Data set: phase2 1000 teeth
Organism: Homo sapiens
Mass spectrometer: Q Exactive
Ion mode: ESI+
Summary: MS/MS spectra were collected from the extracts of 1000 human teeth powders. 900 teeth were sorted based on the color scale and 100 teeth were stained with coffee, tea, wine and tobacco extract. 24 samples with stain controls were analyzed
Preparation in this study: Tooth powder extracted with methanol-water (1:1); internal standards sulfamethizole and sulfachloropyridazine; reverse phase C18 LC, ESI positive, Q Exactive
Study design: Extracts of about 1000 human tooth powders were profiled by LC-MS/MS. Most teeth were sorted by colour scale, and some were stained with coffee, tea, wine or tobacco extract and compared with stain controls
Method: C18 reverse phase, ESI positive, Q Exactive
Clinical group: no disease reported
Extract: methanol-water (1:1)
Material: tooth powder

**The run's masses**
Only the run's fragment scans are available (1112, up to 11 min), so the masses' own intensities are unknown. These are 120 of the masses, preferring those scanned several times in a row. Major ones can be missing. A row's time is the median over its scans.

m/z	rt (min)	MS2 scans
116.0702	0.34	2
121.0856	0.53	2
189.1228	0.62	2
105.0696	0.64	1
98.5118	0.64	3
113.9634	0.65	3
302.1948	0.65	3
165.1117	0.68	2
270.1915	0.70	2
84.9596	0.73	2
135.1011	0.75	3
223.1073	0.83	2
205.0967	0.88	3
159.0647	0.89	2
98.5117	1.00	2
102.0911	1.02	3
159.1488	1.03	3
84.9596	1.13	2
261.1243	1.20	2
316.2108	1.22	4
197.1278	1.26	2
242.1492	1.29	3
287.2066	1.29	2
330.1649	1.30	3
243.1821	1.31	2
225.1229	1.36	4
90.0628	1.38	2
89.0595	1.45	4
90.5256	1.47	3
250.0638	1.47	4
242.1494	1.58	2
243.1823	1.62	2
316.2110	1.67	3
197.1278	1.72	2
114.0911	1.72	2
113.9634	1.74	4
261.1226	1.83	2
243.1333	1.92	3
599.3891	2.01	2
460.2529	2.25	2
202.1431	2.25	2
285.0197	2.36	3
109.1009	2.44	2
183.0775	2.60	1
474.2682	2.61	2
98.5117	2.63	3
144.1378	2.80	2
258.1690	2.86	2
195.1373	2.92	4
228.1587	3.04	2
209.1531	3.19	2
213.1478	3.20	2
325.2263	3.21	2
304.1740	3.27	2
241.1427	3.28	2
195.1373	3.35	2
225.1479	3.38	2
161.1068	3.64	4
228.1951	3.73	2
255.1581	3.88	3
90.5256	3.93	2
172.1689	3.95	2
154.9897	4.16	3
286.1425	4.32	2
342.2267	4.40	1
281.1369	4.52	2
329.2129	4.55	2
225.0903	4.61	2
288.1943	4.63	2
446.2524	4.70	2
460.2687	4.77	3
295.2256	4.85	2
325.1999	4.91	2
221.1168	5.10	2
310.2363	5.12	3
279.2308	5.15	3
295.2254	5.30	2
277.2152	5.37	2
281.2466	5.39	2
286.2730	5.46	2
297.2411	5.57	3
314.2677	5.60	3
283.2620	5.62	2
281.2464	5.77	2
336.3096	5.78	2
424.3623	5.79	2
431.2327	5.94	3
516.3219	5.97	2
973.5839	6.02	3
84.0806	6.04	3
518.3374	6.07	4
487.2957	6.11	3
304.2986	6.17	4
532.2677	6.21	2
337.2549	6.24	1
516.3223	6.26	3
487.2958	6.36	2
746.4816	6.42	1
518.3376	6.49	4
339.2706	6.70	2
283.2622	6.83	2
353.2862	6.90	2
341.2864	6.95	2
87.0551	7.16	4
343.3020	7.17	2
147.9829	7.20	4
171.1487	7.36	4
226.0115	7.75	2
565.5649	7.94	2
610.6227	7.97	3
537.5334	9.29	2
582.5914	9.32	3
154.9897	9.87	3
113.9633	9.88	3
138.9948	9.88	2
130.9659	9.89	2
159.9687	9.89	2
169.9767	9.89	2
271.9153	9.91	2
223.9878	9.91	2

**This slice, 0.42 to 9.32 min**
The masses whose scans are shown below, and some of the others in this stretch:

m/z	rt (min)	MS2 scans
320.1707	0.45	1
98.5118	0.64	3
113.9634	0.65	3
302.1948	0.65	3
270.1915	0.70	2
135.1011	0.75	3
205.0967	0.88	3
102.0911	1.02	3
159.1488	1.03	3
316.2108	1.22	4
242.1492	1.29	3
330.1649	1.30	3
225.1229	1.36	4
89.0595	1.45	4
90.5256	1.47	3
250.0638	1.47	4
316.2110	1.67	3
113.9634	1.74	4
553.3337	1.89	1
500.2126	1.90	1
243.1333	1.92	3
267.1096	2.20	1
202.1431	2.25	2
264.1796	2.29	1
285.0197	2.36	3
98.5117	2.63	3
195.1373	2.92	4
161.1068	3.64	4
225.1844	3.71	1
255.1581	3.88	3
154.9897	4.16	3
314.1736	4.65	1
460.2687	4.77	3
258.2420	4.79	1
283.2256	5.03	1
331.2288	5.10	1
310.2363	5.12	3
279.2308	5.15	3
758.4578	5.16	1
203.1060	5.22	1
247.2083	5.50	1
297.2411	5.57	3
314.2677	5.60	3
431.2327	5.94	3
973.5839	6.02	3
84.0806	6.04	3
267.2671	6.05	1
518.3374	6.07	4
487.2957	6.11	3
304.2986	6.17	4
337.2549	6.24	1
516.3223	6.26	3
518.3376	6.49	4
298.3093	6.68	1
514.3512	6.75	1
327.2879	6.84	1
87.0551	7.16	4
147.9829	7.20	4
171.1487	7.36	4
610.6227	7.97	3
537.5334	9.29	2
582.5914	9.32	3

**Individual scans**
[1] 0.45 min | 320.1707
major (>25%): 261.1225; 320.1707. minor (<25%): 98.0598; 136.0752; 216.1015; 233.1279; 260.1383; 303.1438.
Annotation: Likely formula C15H21N5O3 ([M+H]+, ion C15H22N5O3+). (p = 0.96).
Candidates for C15H21N5O3 [M+H]+, with the chance of each:
  N=C(N)NCCCC1NC(=O)C(Cc2ccc(O)cc2)NC1=O, p=0.50
  other, p=0.50
Peak formulas, by exact mass:
  98.0598 C5H8NO+
  136.0752 C8H10NO+
  216.1015 C13H14NO2+
  233.1279 C13H17N2O2+ (loss of C2H5N3O)
  260.1383 C14H18N3O2+ (loss of CH4N2O)
  261.1225 C14H17N2O3+ (loss of CH5N3)
  303.1438 C15H19N4O3+ (loss of NH3)
  320.1707 C15H22N5O3+ (precursor)

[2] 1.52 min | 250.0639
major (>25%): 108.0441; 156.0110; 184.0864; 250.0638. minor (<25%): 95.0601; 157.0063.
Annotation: [M+H]+, C11H11N3O2S, Nc1ccc(S(=O)(=O)Nc2ccccn2)cc1, Sulfapyridine [level 2]. (Benzenoids / Benzene and substituted derivatives).
Peak formulas, by exact mass:
  95.0601 C5H7N2+ (piece *Nc1ccccn1)
  108.0441 C6H6NO+
  156.0110 C6H6NO2S+ (piece *S(=O)(=O)c1ccc(N)cc1)
  157.0063 C5H5N2O2S+ (piece *S(=O)(=O)Nc1ccccn1)
  184.0864 C11H10N3+ (loss of H2O2S)
  250.0638 C11H12N3O2S+ (precursor)

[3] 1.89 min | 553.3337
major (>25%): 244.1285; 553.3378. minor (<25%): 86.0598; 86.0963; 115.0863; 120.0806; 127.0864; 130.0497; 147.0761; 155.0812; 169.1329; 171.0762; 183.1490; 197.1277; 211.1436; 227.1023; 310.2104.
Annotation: Likely formula C26H44N6O7 ([M+H]+, ion C26H45N6O7+). (p = 0.91).
Candidates for C26H44N6O7 [M+H]+, with the chance of each:
  CC(C)CC(N)C(=O)N1CCCC1C(=O)NC(C(=O)N1CCCC1C(=O)NC(CCC(N)=O)C(=O)O)C(C)C, p=0.54
  other, p=0.46
Peak formulas, by exact mass:
  86.0598 C4H8NO+
  86.0963 C5H12N+
  115.0863 C5H11N2O+
  120.0806 C8H10N+
  127.0864 C6H11N2O+
  130.0497 C5H8NO3+
  147.0761 C5H11N2O3+
  155.0812 C7H11N2O2+
  169.1329 C9H17N2O+
  171.0762 C7H11N2O3+
  183.1490 C10H19N2O+
  197.1277 C10H17N2O2+
  211.1436 C11H19N2O2+
  227.1023 C10H15N2O4+
  244.1285 C10H18N3O4+
  553.3378 C26H45N6O7+ (precursor)

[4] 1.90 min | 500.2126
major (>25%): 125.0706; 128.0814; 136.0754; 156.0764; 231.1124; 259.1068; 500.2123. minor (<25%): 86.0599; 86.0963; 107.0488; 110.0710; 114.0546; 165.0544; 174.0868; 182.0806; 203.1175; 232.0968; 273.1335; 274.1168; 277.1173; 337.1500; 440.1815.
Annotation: Likely formula C24H29N5O7 ([M+H]+, ion C24H30N5O7+). (p = 0.92).
Candidates for C24H29N5O7 [M+H]+, with the chance of each:
  NC(N)=NCCCC(=O)C(=O)NC(Cc1ccc(O)cc1)C(=O)NC(Cc1ccc(O)cc1)C(=O)O (in silico), p=0.15
  other, p=0.85
Peak formulas, by exact mass:
  86.0599 C4H8NO+
  86.0963 C5H12N+
  107.0488 C7H7O+
  110.0710 C5H8N3+
  114.0546 C5H8NO2+
  125.0706 C6H9N2O+
  128.0814 C5H10N3O+
  136.0754 C8H10NO+
  156.0764 C6H10N3O2+
  165.0544 C9H9O3+
  174.0868 C6H12N3O3+
  182.0806 C9H12NO3+
  203.1175 C12H15N2O+
  231.1124 C13H15N2O2+
  232.0968 C13H14NO3+
  259.1068 C14H15N2O3+
  277.1173 C14H17N2O4+
  337.1500 C15H21N4O5+
  440.1815 C23H26N3O6+ (loss of CH4N2O)
  500.2123 C24H30N5O7+ (precursor)

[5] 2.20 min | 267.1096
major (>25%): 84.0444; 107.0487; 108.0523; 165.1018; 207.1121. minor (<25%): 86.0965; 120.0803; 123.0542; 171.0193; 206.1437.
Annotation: Composition C14H16N2NaO2+; not identified further. (p = 0.98). Class: Carboxylic acids and derivatives. Another ion of the same compound would help confirm this.
Peak formulas, by exact mass:
  84.0444 C4H6NO+
  86.0965 C5H12N+
  107.0487 C7H7O+
  120.0803 C8H10N+
  123.0542 C6H7N2O+
  165.1018 C9H13N2O+
  207.1121 C11H15N2O2+ (loss of C3HNa)

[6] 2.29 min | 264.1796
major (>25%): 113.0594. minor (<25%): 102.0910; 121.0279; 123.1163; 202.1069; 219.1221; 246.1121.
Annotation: Ion formula probably C12H26NO5+. (p = 0.57).
Candidates for C12H22O5 [M+NH4]+, with the chance of each:
  2-[2-(2-ethoxyethoxy)ethoxy]ethyl 2-methylprop-2-enoate, C=C(C)C(=O)OCCOCCOCCOCC, p=0.11
  other, p=0.89
Peak formulas, by exact mass:
  113.0594 C6H9O2+
  121.0279 C7H5O2+
  123.1163 C9H15+
  202.1069 C9H16NO4+
  219.1221 C10H19O5+ (loss of C2H7N)

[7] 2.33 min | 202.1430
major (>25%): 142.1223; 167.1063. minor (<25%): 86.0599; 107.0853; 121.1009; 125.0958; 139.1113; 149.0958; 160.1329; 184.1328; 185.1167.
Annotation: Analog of Imagabalin (CCCC(C)CC(N)CC(=O)O); mass difference +27.9949, +CO. 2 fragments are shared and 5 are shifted. Formula C10H19NO3, [M+H]+. The scaffold is a hypothesis.
Peak formulas, by exact mass:
  121.1009 C9H13+
  125.0958 C8H13O+ (loss of C2H7NO2)
  139.1113 C9H15O+ (loss of CH5NO2)
  142.1223 C8H16NO+ (loss of C2H4O2)
  149.0958 C10H13O+ (loss of 2 H2O + NH3)
  167.1063 C10H15O2+ (loss of H2O + NH3)

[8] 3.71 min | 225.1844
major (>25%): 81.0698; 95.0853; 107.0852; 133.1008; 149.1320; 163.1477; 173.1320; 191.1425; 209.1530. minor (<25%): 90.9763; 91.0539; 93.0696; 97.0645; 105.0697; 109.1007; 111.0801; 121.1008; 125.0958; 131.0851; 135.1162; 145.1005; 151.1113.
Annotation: Composition C14H25O2+; not identified further. (p = 0.97).
Peak formulas, by exact mass:
  81.0698 C6H9+
  91.0539 C7H7+
  93.0696 C7H9+
  95.0853 C7H11+
  97.0645 C6H9O+
  105.0697 C8H9+
  107.0852 C8H11+
  109.1007 C8H13+
  111.0801 C7H11O+
  121.1008 C9H13+
  125.0958 C8H13O+
  135.1162 C10H15+ (loss of C4H10O2)
  145.1005 C11H13+
  149.1320 C11H17+ (loss of C3H8O2)
  151.1113 C10H15O+ (loss of C4H10O)
  163.1477 C12H19+ (loss of C2H6O2)
  173.1320 C13H17+
  191.1425 C13H19O+
  209.1530 C13H21O2+ (loss of CH4)

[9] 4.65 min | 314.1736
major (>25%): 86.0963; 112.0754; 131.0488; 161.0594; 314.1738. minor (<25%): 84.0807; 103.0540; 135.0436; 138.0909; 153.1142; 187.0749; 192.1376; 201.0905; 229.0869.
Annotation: Composition C19H24NO3+; not identified further. (p = 1.00). Class: Benzodioxoles.
Peak formulas, by exact mass:
  84.0807 C5H10N+
  86.0963 C5H12N+
  103.0540 C8H7+
  112.0754 C6H10NO+
  131.0488 C9H7O+
  135.0436 C8H7O2+
  138.0909 C8H12NO+
  161.0594 C10H9O2+
  187.0749 C12H11O2+
  192.1376 C12H18NO+
  201.0905 C13H13O2+
  314.1738 C19H24NO3+ (precursor)

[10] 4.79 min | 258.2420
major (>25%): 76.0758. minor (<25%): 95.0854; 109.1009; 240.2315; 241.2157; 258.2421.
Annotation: Level 2: Lauric isopropanolamide | C15H31NO2 | [M+H]+ | C(=O)(CCCCCCCCCCC)NCC(C)O Chain isomers are possible. Class: Lipids and lipid-like molecules / Fatty Acyls.
Peak formulas, by exact mass:
  76.0758 C3H10NO+
  95.0854 C7H11+
  109.1009 C8H13+
  240.2315 C15H30NO+ (loss of H2O)
  241.2157 C15H29O2+ (loss of NH3)
  258.2421 C15H32NO2+ (precursor)

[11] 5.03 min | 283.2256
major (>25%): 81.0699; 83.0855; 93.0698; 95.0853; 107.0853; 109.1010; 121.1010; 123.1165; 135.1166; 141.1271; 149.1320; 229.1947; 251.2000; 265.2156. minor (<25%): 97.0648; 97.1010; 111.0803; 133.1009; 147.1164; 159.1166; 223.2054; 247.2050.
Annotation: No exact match. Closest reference: FA 18:2;O ([M+H]+ 297.2424), shifted by -14.0157 (-CH2). (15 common, 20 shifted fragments) Formula C17H30O3, [M+H]+. The formula is firmer than the structure.
Peak formulas, by exact mass:
  81.0699 C6H9+
  83.0855 C6H11+
  93.0698 C7H9+
  95.0853 C7H11+
  97.0648 C6H9O+
  97.1010 C7H13+
  107.0853 C8H11+
  109.1010 C8H13+
  111.0803 C7H11O+
  121.1010 C9H13+
  123.1165 C9H15+
  133.1009 C10H13+
  135.1166 C10H15+
  147.1164 C11H15+
  149.1320 C11H17+
  229.1947 C17H25+ (loss of 3 H2O)
  247.2050 C17H27O+ (loss of 2 H2O)
  265.2156 C17H29O2+ (loss of H2O)

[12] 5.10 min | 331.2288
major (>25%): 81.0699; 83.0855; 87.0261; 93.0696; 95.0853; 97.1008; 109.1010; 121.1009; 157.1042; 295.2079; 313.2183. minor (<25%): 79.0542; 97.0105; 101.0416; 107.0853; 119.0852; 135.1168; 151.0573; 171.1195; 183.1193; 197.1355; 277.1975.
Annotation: Formula C18H34O3S ([M+H]+), rings plus double bonds: 2. No structure assigned.
Peak formulas, by exact mass:
  79.0542 C6H7+
  81.0699 C6H9+
  83.0855 C6H11+
  87.0261 C4H7S+
  93.0696 C7H9+
  95.0853 C7H11+
  97.0105 C5H5S+
  97.1008 C7H13+
  101.0416 C5H9S+
  107.0853 C8H11+
  109.1010 C8H13+
  119.0852 C9H11+
  121.1009 C9H13+
  135.1168 C10H15+
  151.0573 C9H11S+
  157.1042 C9H17S+
  171.1195 C10H19S+
  183.1193 C11H19S+
  197.1355 C12H21S+
  277.1975 C18H29S+ (loss of 3 H2O)
  295.2079 C18H31OS+ (loss of 2 H2O)
  313.2183 C18H33O2S+ (loss of H2O)

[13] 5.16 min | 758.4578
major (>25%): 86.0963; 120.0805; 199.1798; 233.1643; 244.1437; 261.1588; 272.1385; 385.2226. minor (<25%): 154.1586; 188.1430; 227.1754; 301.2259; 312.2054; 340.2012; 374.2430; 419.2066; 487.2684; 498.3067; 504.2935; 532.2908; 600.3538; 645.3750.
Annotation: Likely formula C42H59N7O6 ([M+H]+, ion C42H60N7O6+). (p = 0.99). Class: Carboxylic acids and derivatives.
Peak formulas, by exact mass:
  86.0963 C5H12N+
  120.0805 C8H10N+
  154.1586 C10H20N+
  188.1430 C13H18N+
  199.1798 C11H23N2O+
  227.1754 C12H23N2O2+
  233.1643 C14H21N2O+
  244.1437 C14H18N3O+
  261.1588 C15H21N2O2+
  272.1385 C15H18N3O2+
  301.2259 C19H29N2O+
  312.2054 C19H26N3O+
  340.2012 C20H26N3O2+
  374.2430 C21H32N3O3+
  385.2226 C21H29N4O3+
  419.2066 C24H27N4O3+
  487.2684 C29H35N4O3+
  498.3067 C27H40N5O4+
  532.2908 C30H38N5O4+
  600.3538 C35H46N5O4+
  645.3750 C36H49N6O5+

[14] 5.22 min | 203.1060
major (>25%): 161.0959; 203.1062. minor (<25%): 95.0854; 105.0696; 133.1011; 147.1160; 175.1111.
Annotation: Composition C13H15O2+; not identified further. (p = 1.00).
Peak formulas, by exact mass:
  95.0854 C7H11+
  105.0696 C8H9+ (loss of C5H6O2)
  133.1011 C10H13+ (loss of C3H2O2)
  147.1160 C11H15+ (loss of C2O2)
  161.0959 C11H13O+ (loss of C2H2O)
  175.1111 C12H15O+ (loss of CO)
  203.1062 C13H15O2+ (precursor)

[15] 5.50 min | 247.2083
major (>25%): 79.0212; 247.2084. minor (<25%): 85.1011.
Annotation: Composition C14H31OS+; not identified further. (p = 0.96).
Peak formulas, by exact mass:
  79.0212 C2H7OS+
  85.1011 C6H13+
  247.2084 C14H31OS+ (precursor)

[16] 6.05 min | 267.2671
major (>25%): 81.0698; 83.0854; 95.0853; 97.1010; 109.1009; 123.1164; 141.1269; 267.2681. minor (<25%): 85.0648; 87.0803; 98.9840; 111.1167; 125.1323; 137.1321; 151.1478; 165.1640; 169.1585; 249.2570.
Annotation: Composition C18H35O+; not identified further. (p = 1.00).
Peak formulas, by exact mass:
  81.0698 C6H9+
  83.0854 C6H11+
  85.0648 C5H9O+
  87.0803 C5H11O+
  95.0853 C7H11+
  97.1010 C7H13+
  109.1009 C8H13+
  111.1167 C8H15+
  123.1164 C9H15+
  125.1323 C9H17+
  137.1321 C10H17+
  141.1269 C9H17O+
  151.1478 C11H19+
  165.1640 C12H21+
  169.1585 C11H21O+ (loss of C7H14)
  249.2570 C18H33+ (loss of H2O)
  267.2681 C18H35O+ (precursor)

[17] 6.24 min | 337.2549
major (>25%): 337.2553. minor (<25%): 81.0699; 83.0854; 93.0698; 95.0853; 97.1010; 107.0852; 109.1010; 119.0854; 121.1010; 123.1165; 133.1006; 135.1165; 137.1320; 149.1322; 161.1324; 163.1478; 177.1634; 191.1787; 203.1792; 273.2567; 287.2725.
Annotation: The ion is best explained as C21H37OS+.
Peak formulas, by exact mass:
  81.0699 C6H9+
  83.0854 C6H11+
  93.0698 C7H9+
  95.0853 C7H11+
  97.1010 C7H13+
  107.0852 C8H11+
  109.1010 C8H13+
  119.0854 C9H11+
  121.1010 C9H13+
  123.1165 C9H15+
  133.1006 C10H13+
  135.1165 C10H15+
  137.1320 C10H17+
  149.1322 C11H17+
  161.1324 C12H17+
  163.1478 C12H19+
  177.1634 C13H21+
  191.1787 C14H23+
  203.1792 C15H23+
  273.2567 C20H33+ (loss of CH4OS)
  287.2725 C21H35+ (loss of H2OS)
  337.2553 C21H37OS+ (precursor)

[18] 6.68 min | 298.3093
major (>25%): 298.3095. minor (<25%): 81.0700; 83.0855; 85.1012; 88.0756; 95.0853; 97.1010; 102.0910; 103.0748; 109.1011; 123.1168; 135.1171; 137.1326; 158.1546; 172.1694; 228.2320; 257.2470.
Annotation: Composition C19H40NO+; not identified further. (p = 1.00).
Peak formulas, by exact mass:
  81.0700 C6H9+
  83.0855 C6H11+
  85.1012 C6H13+
  88.0756 C4H10NO+
  95.0853 C7H11+
  97.1010 C7H13+
  102.0910 C5H12NO+
  109.1011 C8H13+
  123.1168 C9H15+
  135.1171 C10H15+
  137.1326 C10H17+
  172.1694 C10H22NO+
  228.2320 C14H30NO+ (loss of C5H10)
  298.3095 C19H40NO+ (precursor)

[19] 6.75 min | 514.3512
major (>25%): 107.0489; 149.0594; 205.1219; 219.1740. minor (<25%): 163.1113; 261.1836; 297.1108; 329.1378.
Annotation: Composition C31H48NO5+; not identified further. (p = 0.95).
Peak formulas, by exact mass:
  107.0489 C7H7O+
  149.0594 C9H9O2+
  163.1113 C11H15O+
  205.1219 C13H17O2+
  219.1740 C15H23O+
  261.1836 C17H25O2+
  329.1378 C19H21O5+

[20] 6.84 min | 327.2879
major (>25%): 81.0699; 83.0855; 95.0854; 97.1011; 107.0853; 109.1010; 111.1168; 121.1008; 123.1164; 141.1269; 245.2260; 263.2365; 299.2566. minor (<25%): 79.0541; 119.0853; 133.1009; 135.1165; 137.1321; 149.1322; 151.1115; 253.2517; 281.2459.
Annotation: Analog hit: FA 18:2 ethyl ester | [M+H]+ | delta +18.0106 | +H2O. 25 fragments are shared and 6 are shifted. Ion formula C20H39O3+. Suggests water added: a hydrated form, or a less dehydrated ion of the same compound. The formula is firmer than the structure.
Peak formulas, by exact mass:
  79.0541 C6H7+
  81.0699 C6H9+
  83.0855 C6H11+
  95.0854 C7H11+
  97.1011 C7H13+
  107.0853 C8H11+
  109.1010 C8H13+
  111.1168 C8H15+
  119.0853 C9H11+
  121.1008 C9H13+
  123.1164 C9H15+
  133.1009 C10H13+
  135.1165 C10H15+
  137.1321 C10H17+
  141.1269 C9H17O+
  149.1322 C11H17+
  151.1115 C10H15O+
  245.2260 C18H29+
  263.2365 C18H31O+
  281.2459 C18H33O2+ (loss of C2H6O)

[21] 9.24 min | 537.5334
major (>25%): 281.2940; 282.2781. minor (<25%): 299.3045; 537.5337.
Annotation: Composition C34H69N2O2+; not identified further. (p = 1.00). Class: Fatty Acyls.
Peak formulas, by exact mass:
  281.2940 C18H37N2+
  282.2781 C18H36NO+
  299.3045 C18H39N2O+
  537.5337 C34H69N2O2+ (precursor)

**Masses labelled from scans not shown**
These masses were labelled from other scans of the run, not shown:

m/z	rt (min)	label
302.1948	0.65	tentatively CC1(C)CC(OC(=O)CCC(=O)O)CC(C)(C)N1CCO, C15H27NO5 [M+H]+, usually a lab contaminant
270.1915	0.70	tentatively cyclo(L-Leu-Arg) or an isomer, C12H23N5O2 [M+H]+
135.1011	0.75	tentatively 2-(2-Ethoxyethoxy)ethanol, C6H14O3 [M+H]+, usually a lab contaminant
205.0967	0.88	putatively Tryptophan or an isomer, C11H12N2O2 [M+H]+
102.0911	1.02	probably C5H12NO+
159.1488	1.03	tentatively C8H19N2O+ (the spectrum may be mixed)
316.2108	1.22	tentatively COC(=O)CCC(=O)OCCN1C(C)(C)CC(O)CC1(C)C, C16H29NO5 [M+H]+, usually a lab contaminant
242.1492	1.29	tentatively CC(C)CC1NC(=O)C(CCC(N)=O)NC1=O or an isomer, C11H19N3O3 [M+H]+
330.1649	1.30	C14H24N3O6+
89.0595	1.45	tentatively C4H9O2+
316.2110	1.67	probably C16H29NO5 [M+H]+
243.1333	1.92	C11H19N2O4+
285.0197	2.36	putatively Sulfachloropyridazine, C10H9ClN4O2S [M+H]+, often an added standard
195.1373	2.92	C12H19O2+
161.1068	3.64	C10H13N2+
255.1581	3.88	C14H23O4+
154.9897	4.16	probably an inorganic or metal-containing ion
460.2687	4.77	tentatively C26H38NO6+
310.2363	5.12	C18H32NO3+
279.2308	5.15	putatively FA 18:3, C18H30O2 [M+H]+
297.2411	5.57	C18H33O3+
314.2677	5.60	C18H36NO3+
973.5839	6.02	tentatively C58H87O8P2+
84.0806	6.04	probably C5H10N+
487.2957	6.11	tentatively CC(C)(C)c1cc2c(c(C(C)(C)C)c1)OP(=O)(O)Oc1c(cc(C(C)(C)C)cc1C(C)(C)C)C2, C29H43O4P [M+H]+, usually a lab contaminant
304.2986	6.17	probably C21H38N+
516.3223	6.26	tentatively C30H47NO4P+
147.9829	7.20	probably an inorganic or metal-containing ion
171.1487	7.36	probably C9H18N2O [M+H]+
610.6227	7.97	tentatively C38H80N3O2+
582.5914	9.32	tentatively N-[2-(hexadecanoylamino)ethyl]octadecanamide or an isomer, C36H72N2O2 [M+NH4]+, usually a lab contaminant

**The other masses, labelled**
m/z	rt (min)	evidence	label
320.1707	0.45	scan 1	probably C15H21N5O3 [M+H]+
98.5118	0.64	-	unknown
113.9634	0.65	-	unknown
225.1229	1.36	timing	probably [M+H-NH3]+ of the molecule that gives 242.1492 (tentatively CC(C)CC1NC(=O)C(CCC(N)=O)NC1=O or an isomer)
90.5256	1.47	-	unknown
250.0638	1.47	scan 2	putatively Sulfapyridine, C11H11N3O2S [M+H]+, often an added standard
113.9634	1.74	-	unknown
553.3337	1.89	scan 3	probably C26H44N6O7 [M+H]+
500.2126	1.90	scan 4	probably C24H29N5O7 [M+H]+
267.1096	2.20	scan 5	probably C14H16N2NaO2+
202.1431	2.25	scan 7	probably C10H19NO3 [M+H]+
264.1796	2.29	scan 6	tentatively C12H26NO5+
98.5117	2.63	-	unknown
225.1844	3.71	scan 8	C14H25O2+
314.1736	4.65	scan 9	C19H24NO3+
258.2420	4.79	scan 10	putatively Lauric isopropanolamide or an isomer, C15H31NO2 [M+H]+
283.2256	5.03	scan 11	probably C17H30O3 [M+H]+
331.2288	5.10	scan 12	probably C18H34O3S [M+H]+
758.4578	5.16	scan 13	probably C42H59N7O6 [M+H]+
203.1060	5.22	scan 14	C13H15O2+
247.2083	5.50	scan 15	C14H31OS+
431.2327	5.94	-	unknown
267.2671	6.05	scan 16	C18H35O+
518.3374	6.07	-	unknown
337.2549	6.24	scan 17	C21H37OS+
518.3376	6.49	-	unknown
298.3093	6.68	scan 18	C19H40NO+
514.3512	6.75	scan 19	C31H48NO5+
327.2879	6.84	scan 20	C20H39O3+
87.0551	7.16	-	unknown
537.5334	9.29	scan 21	C34H69N2O2+

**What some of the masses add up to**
- At 1.29 min, 2 masses probably come from one molecule, tentatively CC(C)CC1NC(=O)C(CCC(N)=O)NC1=O or an isomer (C11H19N3O3): 242.1492 [M+H]+ and 225.1229 [M+H-NH3]+.